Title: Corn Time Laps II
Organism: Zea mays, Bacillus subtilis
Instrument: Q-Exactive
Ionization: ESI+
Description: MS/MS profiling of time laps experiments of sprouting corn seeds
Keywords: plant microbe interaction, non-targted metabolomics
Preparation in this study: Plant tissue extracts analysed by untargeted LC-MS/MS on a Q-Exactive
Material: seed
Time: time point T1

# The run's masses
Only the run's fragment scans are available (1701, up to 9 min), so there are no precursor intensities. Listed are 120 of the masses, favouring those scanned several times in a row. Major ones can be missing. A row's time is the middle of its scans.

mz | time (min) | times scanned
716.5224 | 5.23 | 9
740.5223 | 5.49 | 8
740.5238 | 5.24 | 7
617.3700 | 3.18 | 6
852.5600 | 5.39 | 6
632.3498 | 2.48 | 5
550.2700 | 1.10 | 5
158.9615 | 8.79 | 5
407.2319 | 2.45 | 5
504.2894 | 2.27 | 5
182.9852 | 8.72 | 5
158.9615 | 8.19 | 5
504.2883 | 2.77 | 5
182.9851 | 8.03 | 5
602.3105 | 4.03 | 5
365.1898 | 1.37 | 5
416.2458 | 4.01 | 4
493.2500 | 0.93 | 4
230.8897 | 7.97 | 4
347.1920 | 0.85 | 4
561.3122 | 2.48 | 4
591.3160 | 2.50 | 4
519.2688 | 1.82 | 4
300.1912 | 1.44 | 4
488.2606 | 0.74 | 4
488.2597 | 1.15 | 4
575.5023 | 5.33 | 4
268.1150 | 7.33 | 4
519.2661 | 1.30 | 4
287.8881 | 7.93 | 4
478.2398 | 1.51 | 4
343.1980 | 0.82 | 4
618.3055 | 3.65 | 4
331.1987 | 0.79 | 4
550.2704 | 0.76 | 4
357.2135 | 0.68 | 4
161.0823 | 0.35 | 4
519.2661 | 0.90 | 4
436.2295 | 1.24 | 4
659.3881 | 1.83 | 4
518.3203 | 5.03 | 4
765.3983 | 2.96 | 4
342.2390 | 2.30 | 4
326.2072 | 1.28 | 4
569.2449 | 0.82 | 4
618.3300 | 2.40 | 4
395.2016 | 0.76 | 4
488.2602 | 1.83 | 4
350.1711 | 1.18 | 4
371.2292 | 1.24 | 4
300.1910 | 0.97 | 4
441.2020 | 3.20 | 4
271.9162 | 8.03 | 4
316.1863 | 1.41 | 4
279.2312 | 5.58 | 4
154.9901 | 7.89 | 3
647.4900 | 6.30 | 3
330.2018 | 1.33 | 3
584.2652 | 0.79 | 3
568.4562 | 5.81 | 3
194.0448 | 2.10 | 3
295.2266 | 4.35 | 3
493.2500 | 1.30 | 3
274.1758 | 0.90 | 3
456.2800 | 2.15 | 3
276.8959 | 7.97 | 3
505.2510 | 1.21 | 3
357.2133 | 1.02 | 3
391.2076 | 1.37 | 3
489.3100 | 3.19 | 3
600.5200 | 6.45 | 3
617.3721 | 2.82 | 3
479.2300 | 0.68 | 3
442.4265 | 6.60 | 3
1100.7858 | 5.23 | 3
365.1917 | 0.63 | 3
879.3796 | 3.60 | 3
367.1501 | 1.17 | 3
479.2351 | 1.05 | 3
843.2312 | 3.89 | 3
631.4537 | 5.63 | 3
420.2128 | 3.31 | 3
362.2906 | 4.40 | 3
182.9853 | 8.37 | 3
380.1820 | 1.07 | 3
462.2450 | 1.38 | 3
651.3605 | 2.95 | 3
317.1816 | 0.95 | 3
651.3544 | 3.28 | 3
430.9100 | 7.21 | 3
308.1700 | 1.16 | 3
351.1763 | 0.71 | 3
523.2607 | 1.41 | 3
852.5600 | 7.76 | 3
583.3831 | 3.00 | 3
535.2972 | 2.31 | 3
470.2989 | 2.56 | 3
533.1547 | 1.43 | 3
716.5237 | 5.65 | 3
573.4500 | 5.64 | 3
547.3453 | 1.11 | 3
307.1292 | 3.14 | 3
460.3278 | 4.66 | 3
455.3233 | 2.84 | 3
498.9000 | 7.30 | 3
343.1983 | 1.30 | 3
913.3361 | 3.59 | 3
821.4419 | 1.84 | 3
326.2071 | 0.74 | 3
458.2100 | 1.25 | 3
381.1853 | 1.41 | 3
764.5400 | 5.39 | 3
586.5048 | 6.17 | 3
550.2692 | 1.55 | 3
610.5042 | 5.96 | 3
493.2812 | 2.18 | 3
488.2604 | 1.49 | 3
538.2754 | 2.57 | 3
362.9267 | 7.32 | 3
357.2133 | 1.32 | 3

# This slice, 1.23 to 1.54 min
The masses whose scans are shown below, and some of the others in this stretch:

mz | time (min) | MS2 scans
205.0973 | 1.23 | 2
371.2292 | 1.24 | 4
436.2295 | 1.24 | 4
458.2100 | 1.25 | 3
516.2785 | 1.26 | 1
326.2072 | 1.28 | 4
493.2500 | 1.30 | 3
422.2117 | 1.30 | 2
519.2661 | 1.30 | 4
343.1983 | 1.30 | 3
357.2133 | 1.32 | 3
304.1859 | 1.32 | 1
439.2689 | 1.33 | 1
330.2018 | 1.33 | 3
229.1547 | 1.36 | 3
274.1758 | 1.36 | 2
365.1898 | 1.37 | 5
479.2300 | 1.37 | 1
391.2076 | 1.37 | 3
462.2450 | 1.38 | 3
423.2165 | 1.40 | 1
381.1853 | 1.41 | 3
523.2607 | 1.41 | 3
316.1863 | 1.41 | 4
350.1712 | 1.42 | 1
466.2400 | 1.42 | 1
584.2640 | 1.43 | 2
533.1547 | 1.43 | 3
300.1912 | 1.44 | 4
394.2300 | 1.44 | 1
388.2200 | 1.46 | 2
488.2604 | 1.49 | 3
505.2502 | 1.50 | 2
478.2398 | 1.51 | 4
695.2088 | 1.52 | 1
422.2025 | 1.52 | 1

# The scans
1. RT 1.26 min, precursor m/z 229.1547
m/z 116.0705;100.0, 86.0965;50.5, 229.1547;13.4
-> Ion C11H21N2O3+, likely [M+H]+ of C11H20N2O3; structure open. (p = 0.99). Likely class: Carboxylic acids and derivatives.
Chance of each structure for C11H20N2O3 [M+H]+: H-Ile-Pro-OH, CCC(C)C(N)C(=O)N1CCCC1C(=O)O (29%); Leucylproline, CC(C)CC(N)C(=O)N1CCCC1C(=O)O (17%); none of these (54%)
Peak assignments: 86.0965 = C5H12N+; 116.0705 = C5H10NO2+; 229.1547 = C11H21N2O3+ precursor

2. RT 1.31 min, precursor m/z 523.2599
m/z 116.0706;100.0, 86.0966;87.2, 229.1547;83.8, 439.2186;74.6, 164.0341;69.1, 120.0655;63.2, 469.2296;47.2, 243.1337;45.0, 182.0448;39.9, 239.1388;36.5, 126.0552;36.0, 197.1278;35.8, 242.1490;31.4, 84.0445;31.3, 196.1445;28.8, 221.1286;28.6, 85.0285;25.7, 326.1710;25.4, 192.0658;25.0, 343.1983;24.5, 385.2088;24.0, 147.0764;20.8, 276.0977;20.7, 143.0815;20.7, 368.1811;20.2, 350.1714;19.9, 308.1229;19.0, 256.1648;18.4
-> Ion C21H39N4O11+, likely [M+H]+ of C21H38N4O11; structure open. (p = 0.76).
Peak assignments: 84.0445 = C4H6NO+; 85.0285 = C4H5O2+; 86.0966 = C5H12N+; 116.0706 = C5H10NO2+; 120.0655 = C4H10NO3+; 126.0552 = C6H8NO2+; 143.0815 = C6H11N2O2+; 147.0764 = C5H11N2O3+; 164.0341 = C8H6NO3+; 182.0448 = C8H8NO4+; 192.0658 = C10H10NO3+; 196.1445 = C10H18N3O+; 197.1278 = C10H17N2O2+; 221.1286 = C12H17N2O2+; 229.1547 = C11H21N2O3+; 239.1388 = C12H19N2O3+; 242.1490 = C11H20N3O3+; 243.1337 = C11H19N2O4+; 256.1648 = C12H22N3O3+; 276.0977 = C13H14N3O4+; 326.1710 = C15H24N3O5+; 343.1983 = C15H27N4O5+; 350.1714 = C19H26O6+•; 469.2296 = C21H33N4O8+ (loss of 3 H2O)

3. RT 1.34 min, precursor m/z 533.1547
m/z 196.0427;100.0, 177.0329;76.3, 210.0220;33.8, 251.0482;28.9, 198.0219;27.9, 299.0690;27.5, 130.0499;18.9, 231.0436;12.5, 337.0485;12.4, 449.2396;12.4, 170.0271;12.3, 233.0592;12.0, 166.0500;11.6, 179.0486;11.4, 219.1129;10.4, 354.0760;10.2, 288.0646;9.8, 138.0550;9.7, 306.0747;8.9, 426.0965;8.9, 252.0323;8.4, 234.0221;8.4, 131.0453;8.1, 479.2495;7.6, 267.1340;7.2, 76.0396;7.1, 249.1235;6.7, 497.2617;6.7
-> Ion C20H29N4O11S+, likely [M+H]+ of C20H28N4O11S; structure open. (p = 0.81). Likely class: Carboxylic acids and derivatives.
Peak assignments: 76.0396 = C2H6NO2+; 130.0499 = C5H8NO3+; 131.0453 = C4H7N2O3+; 138.0550 = C7H8NO2+; 166.0500 = C8H8NO3+; 170.0271 = C7H8NO2S+; 196.0427 = C9H10NO2S+; 198.0219 = C8H8NO3S+; 210.0220 = C9H8NO3S+; 219.1129 = C12H15N2O2+; 234.0221 = C11H8NO3S+; 249.1235 = C13H17N2O3+; 267.1340 = C13H19N2O4+; 299.0690 = C12H15N2O5S+; 337.0485 = C14H13N2O6S+; 426.0965 = C17H20N3O8S+

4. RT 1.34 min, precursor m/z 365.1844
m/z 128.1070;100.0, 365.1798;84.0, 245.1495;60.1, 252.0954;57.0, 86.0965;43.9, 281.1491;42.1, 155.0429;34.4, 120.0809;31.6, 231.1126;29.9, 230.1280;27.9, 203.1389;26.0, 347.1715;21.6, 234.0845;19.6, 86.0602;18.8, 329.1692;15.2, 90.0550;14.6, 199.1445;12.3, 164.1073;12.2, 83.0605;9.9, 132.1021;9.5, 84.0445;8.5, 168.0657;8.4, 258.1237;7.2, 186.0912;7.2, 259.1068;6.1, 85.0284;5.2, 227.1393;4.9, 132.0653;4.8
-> Best ion formula, uncertain: C17H25N4O5+. This scan alone may not settle the call. (p = 0.58).
Chance of each structure for C17H24N4O5 [M+H]+: Ala-Gln-Phe, CC(N)C(=O)NC(CCC(N)=O)C(=O)NC(Cc1ccccc1)C(=O)O (26%); none of these (74%)
Peak assignments: 83.0605 = C4H7N2+; 84.0445 = C4H6NO+; 85.0284 = C4H5O2+; 86.0602 = C4H8NO+; 86.0965 = C5H12N+; 90.0550 = C3H8NO2+; 120.0809 = C8H10N+; 128.1070 = C7H14NO+; 132.0653 = C5H10NO3+; 132.1021 = C6H14NO2+; 164.1073 = C10H14NO+; 168.0657 = C8H10NO3+; 186.0912 = C12H12NO+; 199.1445 = C10H19N2O2+; 203.1389 = C9H19N2O3+; 227.1393 = C11H19N2O3+; 230.1280 = C13H16N3O+; 231.1126 = C13H15N2O2+; 245.1495 = C11H21N2O4+; 258.1237 = C14H16N3O2+; 259.1068 = C14H15N2O3+; 281.1491 = C14H21N2O4+ (loss of C3H4N2O); 347.1715 = C17H23N4O4+ (loss of H2O); 365.1798 = C17H25N4O5+ precursor

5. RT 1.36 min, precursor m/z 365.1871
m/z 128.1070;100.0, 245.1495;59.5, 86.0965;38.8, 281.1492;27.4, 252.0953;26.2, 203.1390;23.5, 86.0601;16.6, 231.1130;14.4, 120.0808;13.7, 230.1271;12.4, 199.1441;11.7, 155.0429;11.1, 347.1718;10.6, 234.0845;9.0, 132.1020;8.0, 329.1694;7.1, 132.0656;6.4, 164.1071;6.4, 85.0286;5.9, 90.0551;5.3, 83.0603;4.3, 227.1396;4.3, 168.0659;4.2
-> Low-mass fragments fit 132.0656 C5H10NO3+, 120.0808 C8H10N+, 90.0551 C3H8NO2+, 86.0965 C5H12N+, 86.0601 C4H8NO+, 85.0286 C4H5O2+. No formula scored well. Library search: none.

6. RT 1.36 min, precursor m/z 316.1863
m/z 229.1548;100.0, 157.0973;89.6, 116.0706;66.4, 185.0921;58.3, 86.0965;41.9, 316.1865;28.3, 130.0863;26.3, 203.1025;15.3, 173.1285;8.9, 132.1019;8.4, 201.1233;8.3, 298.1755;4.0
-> Ion C14H26N3O5+, likely [M+H]+ of C14H25N3O5; structure open. (p = 0.99).
Peak assignments: 86.0965 = C5H12N+; 116.0706 = C5H10NO2+; 130.0863 = C6H12NO2+; 132.1019 = C6H14NO2+; 157.0973 = C7H13N2O2+; 173.1285 = C8H17N2O2+; 185.0921 = C8H13N2O3+; 201.1233 = C9H17N2O3+; 203.1025 = C8H15N2O4+; 229.1548 = C11H21N2O3+ (loss of C3H5NO2); 298.1755 = C14H24N3O4+ (loss of H2O); 316.1865 = C14H26N3O5+ precursor

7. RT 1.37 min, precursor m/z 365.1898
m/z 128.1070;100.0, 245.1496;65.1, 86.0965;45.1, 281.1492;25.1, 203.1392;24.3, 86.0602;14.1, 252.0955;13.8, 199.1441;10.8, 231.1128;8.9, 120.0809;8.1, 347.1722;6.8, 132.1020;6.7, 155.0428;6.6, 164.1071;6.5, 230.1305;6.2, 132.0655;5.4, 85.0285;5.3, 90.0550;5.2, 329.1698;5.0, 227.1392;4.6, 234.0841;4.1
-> Ion C15H29N2O8+, likely [M+H]+ of C15H28N2O8; structure open. (p = 0.76).
Peak assignments: 85.0285 = C4H5O2+; 86.0602 = C4H8NO+; 86.0965 = C5H12N+; 90.0550 = C3H8NO2+; 120.0809 = C8H10N+; 128.1070 = C7H14NO+; 132.0655 = C5H10NO3+; 132.1020 = C6H14NO2+; 164.1071 = C10H14NO+; 199.1441 = C10H19N2O2+; 203.1392 = C9H19N2O3+; 227.1392 = C11H19N2O3+; 231.1128 = C13H15N2O2+; 245.1496 = C11H21N2O4+; 281.1492 = C14H21N2O4+; 329.1698 = C15H25N2O6+ (loss of 2 H2O)

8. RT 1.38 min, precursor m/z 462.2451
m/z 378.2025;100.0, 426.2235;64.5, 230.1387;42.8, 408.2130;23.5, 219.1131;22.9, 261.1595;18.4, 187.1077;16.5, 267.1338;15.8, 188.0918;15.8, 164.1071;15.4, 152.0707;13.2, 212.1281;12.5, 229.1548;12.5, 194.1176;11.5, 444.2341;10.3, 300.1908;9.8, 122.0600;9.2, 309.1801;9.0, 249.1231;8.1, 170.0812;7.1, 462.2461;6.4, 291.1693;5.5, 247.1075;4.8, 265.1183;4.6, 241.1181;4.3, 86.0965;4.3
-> Best ion formula, uncertain: C20H36N3O9+. This scan alone may not settle the call. (p = 0.58).
Peak assignments: 86.0965 = C5H12N+; 122.0600 = C7H8NO+; 152.0707 = C8H10NO2+; 164.1071 = C10H14NO+; 170.0812 = C8H12NO3+; 187.1077 = C8H15N2O3+; 188.0918 = C8H14NO4+; 194.1176 = C11H16NO2+; 212.1281 = C11H18NO3+; 219.1131 = C12H15N2O2+; 229.1548 = C11H21N2O3+; 230.1387 = C11H20NO4+; 241.1181 = C11H17N2O4+; 247.1075 = C13H15N2O3+; 249.1231 = C13H17N2O3+; 267.1338 = C13H19N2O4+; 300.1908 = C14H26N3O4+; 309.1801 = C16H25N2O4+; 378.2025 = C19H28N3O5+; 408.2130 = C20H30N3O6+ (loss of 3 H2O); 426.2235 = C20H32N3O7+ (loss of 2 H2O); 444.2341 = C20H34N3O8+ (loss of H2O); 462.2461 = C20H36N3O9+ precursor

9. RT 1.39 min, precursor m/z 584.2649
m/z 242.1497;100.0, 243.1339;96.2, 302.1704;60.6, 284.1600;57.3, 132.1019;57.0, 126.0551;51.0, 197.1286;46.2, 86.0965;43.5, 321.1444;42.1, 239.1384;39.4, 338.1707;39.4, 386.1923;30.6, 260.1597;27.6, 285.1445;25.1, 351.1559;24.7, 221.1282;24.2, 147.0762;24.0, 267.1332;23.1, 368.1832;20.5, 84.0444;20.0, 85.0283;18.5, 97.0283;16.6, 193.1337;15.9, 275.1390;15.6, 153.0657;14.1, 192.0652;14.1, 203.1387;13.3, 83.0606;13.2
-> Neutral losses: C12H20O10 to 260.1597. Low-mass fragments fit 147.0762 C5H11N2O3+, 86.0965 C5H12N+, 85.0283 C4H5O2+, 84.0444 C4H6NO+, 83.0606 C4H7N2+. Candidate ion formulas, none certain: C23H42N3O14+, score 0.22. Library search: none.

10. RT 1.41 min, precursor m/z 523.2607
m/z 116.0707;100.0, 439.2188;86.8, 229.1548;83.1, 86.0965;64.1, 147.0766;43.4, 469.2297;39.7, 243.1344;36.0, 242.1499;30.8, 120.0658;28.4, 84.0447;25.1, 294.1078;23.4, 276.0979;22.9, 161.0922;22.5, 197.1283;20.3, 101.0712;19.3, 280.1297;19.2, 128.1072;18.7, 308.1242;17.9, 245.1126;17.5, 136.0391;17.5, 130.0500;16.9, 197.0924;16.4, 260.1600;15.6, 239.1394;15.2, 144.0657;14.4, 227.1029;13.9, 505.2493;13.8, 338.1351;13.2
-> Best ion formula, uncertain: C21H39N4O11+. (p = 0.56).
Peak assignments: 84.0447 = C4H6NO+; 86.0965 = C5H12N+; 101.0712 = C4H9N2O+; 116.0707 = C5H10NO2+; 120.0658 = C4H10NO3+; 128.1072 = C7H14NO+; 130.0500 = C5H8NO3+; 136.0391 = C7H6NO2+; 144.0657 = C6H10NO3+; 147.0766 = C5H11N2O3+; 161.0922 = C6H13N2O3+; 197.0924 = C9H13N2O3+; 197.1283 = C10H17N2O2+; 227.1029 = C10H15N2O4+; 229.1548 = C11H21N2O3+; 239.1394 = C12H19N2O3+; 242.1499 = C11H20N3O3+; 243.1344 = C11H19N2O4+; 245.1126 = C10H17N2O5+; 260.1600 = C11H22N3O4+; 276.0979 = C13H14N3O4+; 280.1297 = C13H18N3O4+; 469.2297 = C21H33N4O8+ (loss of 3 H2O); 505.2493 = C21H37N4O10+ (loss of H2O)

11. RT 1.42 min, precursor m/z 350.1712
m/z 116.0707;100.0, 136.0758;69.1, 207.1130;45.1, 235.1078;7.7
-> [M+H]+ of C17H23N3O5; a weak lead is Ala-Tyr-Pro, CC(N)C(=O)NC(Cc1ccc(O)cc1)C(=O)N1CCCC1C(=O)O or something close to it. (p = 0.70). Likely class: Carboxylic acids and derivatives.
Peak assignments: 116.0707 = C5H10NO2+; 136.0758 = C8H10NO+; 207.1130 = C11H15N2O2+; 235.1078 = C12H15N2O3+

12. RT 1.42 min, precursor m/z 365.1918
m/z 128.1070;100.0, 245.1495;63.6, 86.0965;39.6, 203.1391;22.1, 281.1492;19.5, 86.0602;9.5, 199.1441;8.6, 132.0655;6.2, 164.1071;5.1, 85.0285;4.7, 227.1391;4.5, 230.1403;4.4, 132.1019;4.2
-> Ion C15H29N2O8+, likely [M+H]+ of C15H28N2O8; structure open. (p = 0.75).
Peak assignments: 85.0285 = C4H5O2+; 86.0602 = C4H8NO+; 86.0965 = C5H12N+; 128.1070 = C7H14NO+; 132.0655 = C5H10NO3+; 132.1019 = C6H14NO2+; 164.1071 = C10H14NO+; 199.1441 = C10H19N2O2+; 203.1391 = C9H19N2O3+; 227.1391 = C11H19N2O3+; 245.1495 = C11H21N2O4+; 281.1492 = C14H21N2O4+

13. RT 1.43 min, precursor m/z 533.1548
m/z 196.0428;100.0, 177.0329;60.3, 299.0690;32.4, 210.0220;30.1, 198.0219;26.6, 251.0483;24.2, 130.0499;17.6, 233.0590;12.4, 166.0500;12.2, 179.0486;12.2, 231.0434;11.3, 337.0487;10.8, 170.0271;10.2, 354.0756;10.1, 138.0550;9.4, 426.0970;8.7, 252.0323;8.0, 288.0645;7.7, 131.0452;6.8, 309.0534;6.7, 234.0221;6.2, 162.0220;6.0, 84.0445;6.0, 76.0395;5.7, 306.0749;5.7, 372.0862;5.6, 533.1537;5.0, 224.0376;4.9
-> Ion C20H29N4O11S+, likely [M+H]+ of C20H28N4O11S; structure open. (p = 0.81). Likely class: Carboxylic acids and derivatives.
Peak assignments: 76.0395 = C2H6NO2+; 84.0445 = C4H6NO+; 130.0499 = C5H8NO3+; 131.0452 = C4H7N2O3+; 138.0550 = C7H8NO2+; 162.0220 = C5H8NO3S+; 166.0500 = C8H8NO3+; 170.0271 = C7H8NO2S+; 196.0428 = C9H10NO2S+; 198.0219 = C8H8NO3S+; 210.0220 = C9H8NO3S+; 224.0376 = C10H10NO3S+; 234.0221 = C11H8NO3S+; 299.0690 = C12H15N2O5S+; 309.0534 = C13H13N2O5S+; 337.0487 = C14H13N2O6S+; 372.0862 = C14H18N3O7S+; 426.0970 = C17H20N3O8S+; 533.1537 = C20H29N4O11S+ precursor

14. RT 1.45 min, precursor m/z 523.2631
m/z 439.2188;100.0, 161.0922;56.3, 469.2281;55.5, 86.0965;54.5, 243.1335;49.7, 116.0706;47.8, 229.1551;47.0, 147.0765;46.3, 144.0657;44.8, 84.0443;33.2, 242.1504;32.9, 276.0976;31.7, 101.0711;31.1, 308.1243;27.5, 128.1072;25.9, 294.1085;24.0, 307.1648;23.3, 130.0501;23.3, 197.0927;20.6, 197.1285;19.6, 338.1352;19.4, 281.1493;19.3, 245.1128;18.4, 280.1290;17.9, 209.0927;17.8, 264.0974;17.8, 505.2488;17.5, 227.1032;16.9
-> Best ion formula, uncertain: C21H39N4O11+. (p = 0.56).
Peak assignments: 84.0443 = C4H6NO+; 86.0965 = C5H12N+; 101.0711 = C4H9N2O+; 116.0706 = C5H10NO2+; 128.1072 = C7H14NO+; 130.0501 = C5H8NO3+; 144.0657 = C6H10NO3+; 147.0765 = C5H11N2O3+; 161.0922 = C6H13N2O3+; 197.0927 = C9H13N2O3+; 197.1285 = C10H17N2O2+; 209.0927 = C10H13N2O3+; 227.1032 = C10H15N2O4+; 229.1551 = C11H21N2O3+; 242.1504 = C11H20N3O3+; 243.1335 = C11H19N2O4+; 245.1128 = C10H17N2O5+; 264.0974 = C12H14N3O4+; 276.0976 = C13H14N3O4+; 280.1290 = C13H18N3O4+; 281.1493 = C14H21N2O4+; 469.2281 = C21H33N4O8+ (loss of 3 H2O); 505.2488 = C21H37N4O10+ (loss of H2O)

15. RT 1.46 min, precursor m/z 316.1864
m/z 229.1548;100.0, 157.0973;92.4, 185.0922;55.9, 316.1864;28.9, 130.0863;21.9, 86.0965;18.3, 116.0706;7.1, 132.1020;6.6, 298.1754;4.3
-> Ion C14H26N3O5+, likely [M+H]+ of C14H25N3O5; structure open. (p = 1.00).
Peak assignments: 86.0965 = C5H12N+; 116.0706 = C5H10NO2+; 130.0863 = C6H12NO2+; 132.1020 = C6H14NO2+; 157.0973 = C7H13N2O2+; 185.0922 = C8H13N2O3+; 229.1548 = C11H21N2O3+ (loss of C3H5NO2); 298.1754 = C14H24N3O4+ (loss of H2O); 316.1864 = C14H26N3O5+ precursor

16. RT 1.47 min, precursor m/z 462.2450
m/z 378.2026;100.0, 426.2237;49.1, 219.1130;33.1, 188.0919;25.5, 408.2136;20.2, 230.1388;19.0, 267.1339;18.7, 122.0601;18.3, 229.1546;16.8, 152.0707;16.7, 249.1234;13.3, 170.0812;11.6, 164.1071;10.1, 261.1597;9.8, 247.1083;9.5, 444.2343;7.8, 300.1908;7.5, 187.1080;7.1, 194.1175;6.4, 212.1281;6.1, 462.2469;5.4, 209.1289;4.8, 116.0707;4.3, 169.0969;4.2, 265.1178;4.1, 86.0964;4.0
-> Ion C20H36N3O9+, likely [M+H]+ of C20H35N3O9; structure open. This scan alone may not settle the call. (p = 0.78).
Peak assignments: 86.0964 = C5H12N+; 116.0707 = C5H10NO2+; 122.0601 = C7H8NO+; 152.0707 = C8H10NO2+; 164.1071 = C10H14NO+; 169.0969 = C8H13N2O2+; 170.0812 = C8H12NO3+; 187.1080 = C8H15N2O3+; 188.0919 = C8H14NO4+; 194.1175 = C11H16NO2+; 209.1289 = C11H17N2O2+; 212.1281 = C11H18NO3+; 219.1130 = C12H15N2O2+; 229.1546 = C11H21N2O3+; 230.1388 = C11H20NO4+; 247.1083 = C13H15N2O3+; 249.1234 = C13H17N2O3+; 267.1339 = C13H19N2O4+; 300.1908 = C14H26N3O4+; 378.2026 = C19H28N3O5+; 408.2136 = C20H30N3O6+ (loss of 3 H2O); 426.2237 = C20H32N3O7+ (loss of 2 H2O); 444.2343 = C20H34N3O8+ (loss of H2O); 462.2469 = C20H36N3O9+ precursor

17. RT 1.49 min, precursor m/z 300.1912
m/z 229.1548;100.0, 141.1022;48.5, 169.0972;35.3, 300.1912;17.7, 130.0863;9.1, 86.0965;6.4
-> [M+H]+ of C14H25N3O4; a weak lead is Ala-Pro-Ile, CCC(C)C(NC(=O)C1CCCN1C(=O)C(C)N)C(=O)O or something close to it. (p = 0.52).
Chance of each structure for C14H25N3O4 [M+H]+: Ala-Pro-Ile, CCC(C)C(NC(=O)C1CCCN1C(=O)C(C)N)C(=O)O (39%); Ala-Pro-Leu, CC(C)CC(NC(=O)C1CCCN1C(=O)C(C)N)C(=O)O (18%); none of these (43%)
Peak assignments: 86.0965 = C5H12N+; 130.0863 = C6H12NO2+; 141.1022 = C7H13N2O+; 169.0972 = C8H13N2O2+; 229.1548 = C11H21N2O3+ (loss of C3H5NO); 300.1912 = C14H26N3O4+ precursor

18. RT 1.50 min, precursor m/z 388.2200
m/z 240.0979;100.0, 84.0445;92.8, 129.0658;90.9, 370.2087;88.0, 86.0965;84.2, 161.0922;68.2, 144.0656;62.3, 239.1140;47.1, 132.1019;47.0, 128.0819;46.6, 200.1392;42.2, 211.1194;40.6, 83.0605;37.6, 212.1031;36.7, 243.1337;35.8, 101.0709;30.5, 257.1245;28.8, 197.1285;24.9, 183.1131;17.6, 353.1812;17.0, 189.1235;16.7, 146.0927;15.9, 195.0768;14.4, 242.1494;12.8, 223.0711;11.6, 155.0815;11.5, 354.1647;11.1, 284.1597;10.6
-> Ion C16H30N5O6+, likely [M+H]+ of C16H29N5O6; structure open. (p = 0.97).
Chance of each structure for C16H29N5O6 [M+H]+: Gln-Gln-Leu, CC(C)CC(NC(=O)C(CCC(N)=O)NC(=O)C(N)CCC(N)=O)C(=O)O (28%); Gln-Gln-Ile, CCC(C)C(NC(=O)C(CCC(N)=O)NC(=O)C(N)CCC(N)=O)C(=O)O (15%); none of these (57%)
Peak assignments: 83.0605 = C4H7N2+; 84.0445 = C4H6NO+; 86.0965 = C5H12N+; 101.0709 = C4H9N2O+; 128.0819 = C5H10N3O+; 129.0658 = C5H9N2O2+; 132.1019 = C6H14NO2+; 144.0656 = C6H10NO3+; 146.0927 = C5H12N3O2+; 155.0815 = C7H11N2O2+; 161.0922 = C6H13N2O3+; 183.1131 = C9H15N2O2+; 189.1235 = C8H17N2O3+; 195.0768 = C9H11N2O3+; 197.1285 = C10H17N2O2+; 200.1392 = C9H18N3O2+; 211.1194 = C9H15N4O2+; 212.1031 = C9H14N3O3+; 239.1140 = C10H15N4O3+; 240.0979 = C10H14N3O4+; 242.1494 = C11H20N3O3+; 243.1337 = C11H19N2O4+; 257.1245 = C10H17N4O4+; 284.1597 = C13H22N3O4+; 353.1812 = C16H25N4O5+ (loss of H2O + NH3); 370.2087 = C16H28N5O5+ (loss of H2O)

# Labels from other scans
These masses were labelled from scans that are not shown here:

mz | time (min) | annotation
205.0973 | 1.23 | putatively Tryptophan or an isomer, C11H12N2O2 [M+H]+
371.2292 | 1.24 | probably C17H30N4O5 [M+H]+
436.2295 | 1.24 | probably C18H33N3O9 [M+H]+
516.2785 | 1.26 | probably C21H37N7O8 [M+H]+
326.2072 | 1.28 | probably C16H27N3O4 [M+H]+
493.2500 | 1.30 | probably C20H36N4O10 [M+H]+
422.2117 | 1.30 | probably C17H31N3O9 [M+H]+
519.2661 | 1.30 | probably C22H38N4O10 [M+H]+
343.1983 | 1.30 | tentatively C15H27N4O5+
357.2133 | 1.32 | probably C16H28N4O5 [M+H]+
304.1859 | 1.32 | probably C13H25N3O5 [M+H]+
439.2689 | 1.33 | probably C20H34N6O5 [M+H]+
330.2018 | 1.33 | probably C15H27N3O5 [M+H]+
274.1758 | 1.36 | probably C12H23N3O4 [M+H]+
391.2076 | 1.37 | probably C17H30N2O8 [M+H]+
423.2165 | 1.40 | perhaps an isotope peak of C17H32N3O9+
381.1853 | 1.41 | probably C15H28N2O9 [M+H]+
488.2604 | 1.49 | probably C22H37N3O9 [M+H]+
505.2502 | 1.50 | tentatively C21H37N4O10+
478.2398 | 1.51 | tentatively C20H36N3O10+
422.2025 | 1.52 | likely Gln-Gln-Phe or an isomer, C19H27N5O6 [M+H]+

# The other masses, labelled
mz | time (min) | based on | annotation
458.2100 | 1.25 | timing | probably [M+Na]+ of the molecule that gives 436.2295 (C18H33N3O9)
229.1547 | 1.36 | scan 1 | probably C11H20N2O3 [M+H]+
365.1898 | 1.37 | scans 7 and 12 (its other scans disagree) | probably C15H28N2O8 [M+H]+
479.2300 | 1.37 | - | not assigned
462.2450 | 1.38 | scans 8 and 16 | probably C20H35N3O9 [M+H]+
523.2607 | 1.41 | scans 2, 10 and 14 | probably C21H38N4O11 [M+H]+
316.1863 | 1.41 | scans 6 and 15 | probably C14H25N3O5 [M+H]+
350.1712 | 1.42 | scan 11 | tentatively Ala-Tyr-Pro or an isomer, C17H23N3O5 [M+H]+
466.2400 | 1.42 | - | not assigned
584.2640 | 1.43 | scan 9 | not assigned
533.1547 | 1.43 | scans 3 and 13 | probably C20H28N4O11S [M+H]+
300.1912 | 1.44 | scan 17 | tentatively Ala-Pro-Ile or an isomer, C14H25N3O4 [M+H]+
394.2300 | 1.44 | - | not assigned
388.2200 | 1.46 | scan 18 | probably C16H29N5O6 [M+H]+
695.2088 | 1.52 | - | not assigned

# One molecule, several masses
- At 1.24 min, 2 masses probably come from one molecule, C18H33N3O9: 436.2295 [M+H]+ and 458.2100 [M+Na]+.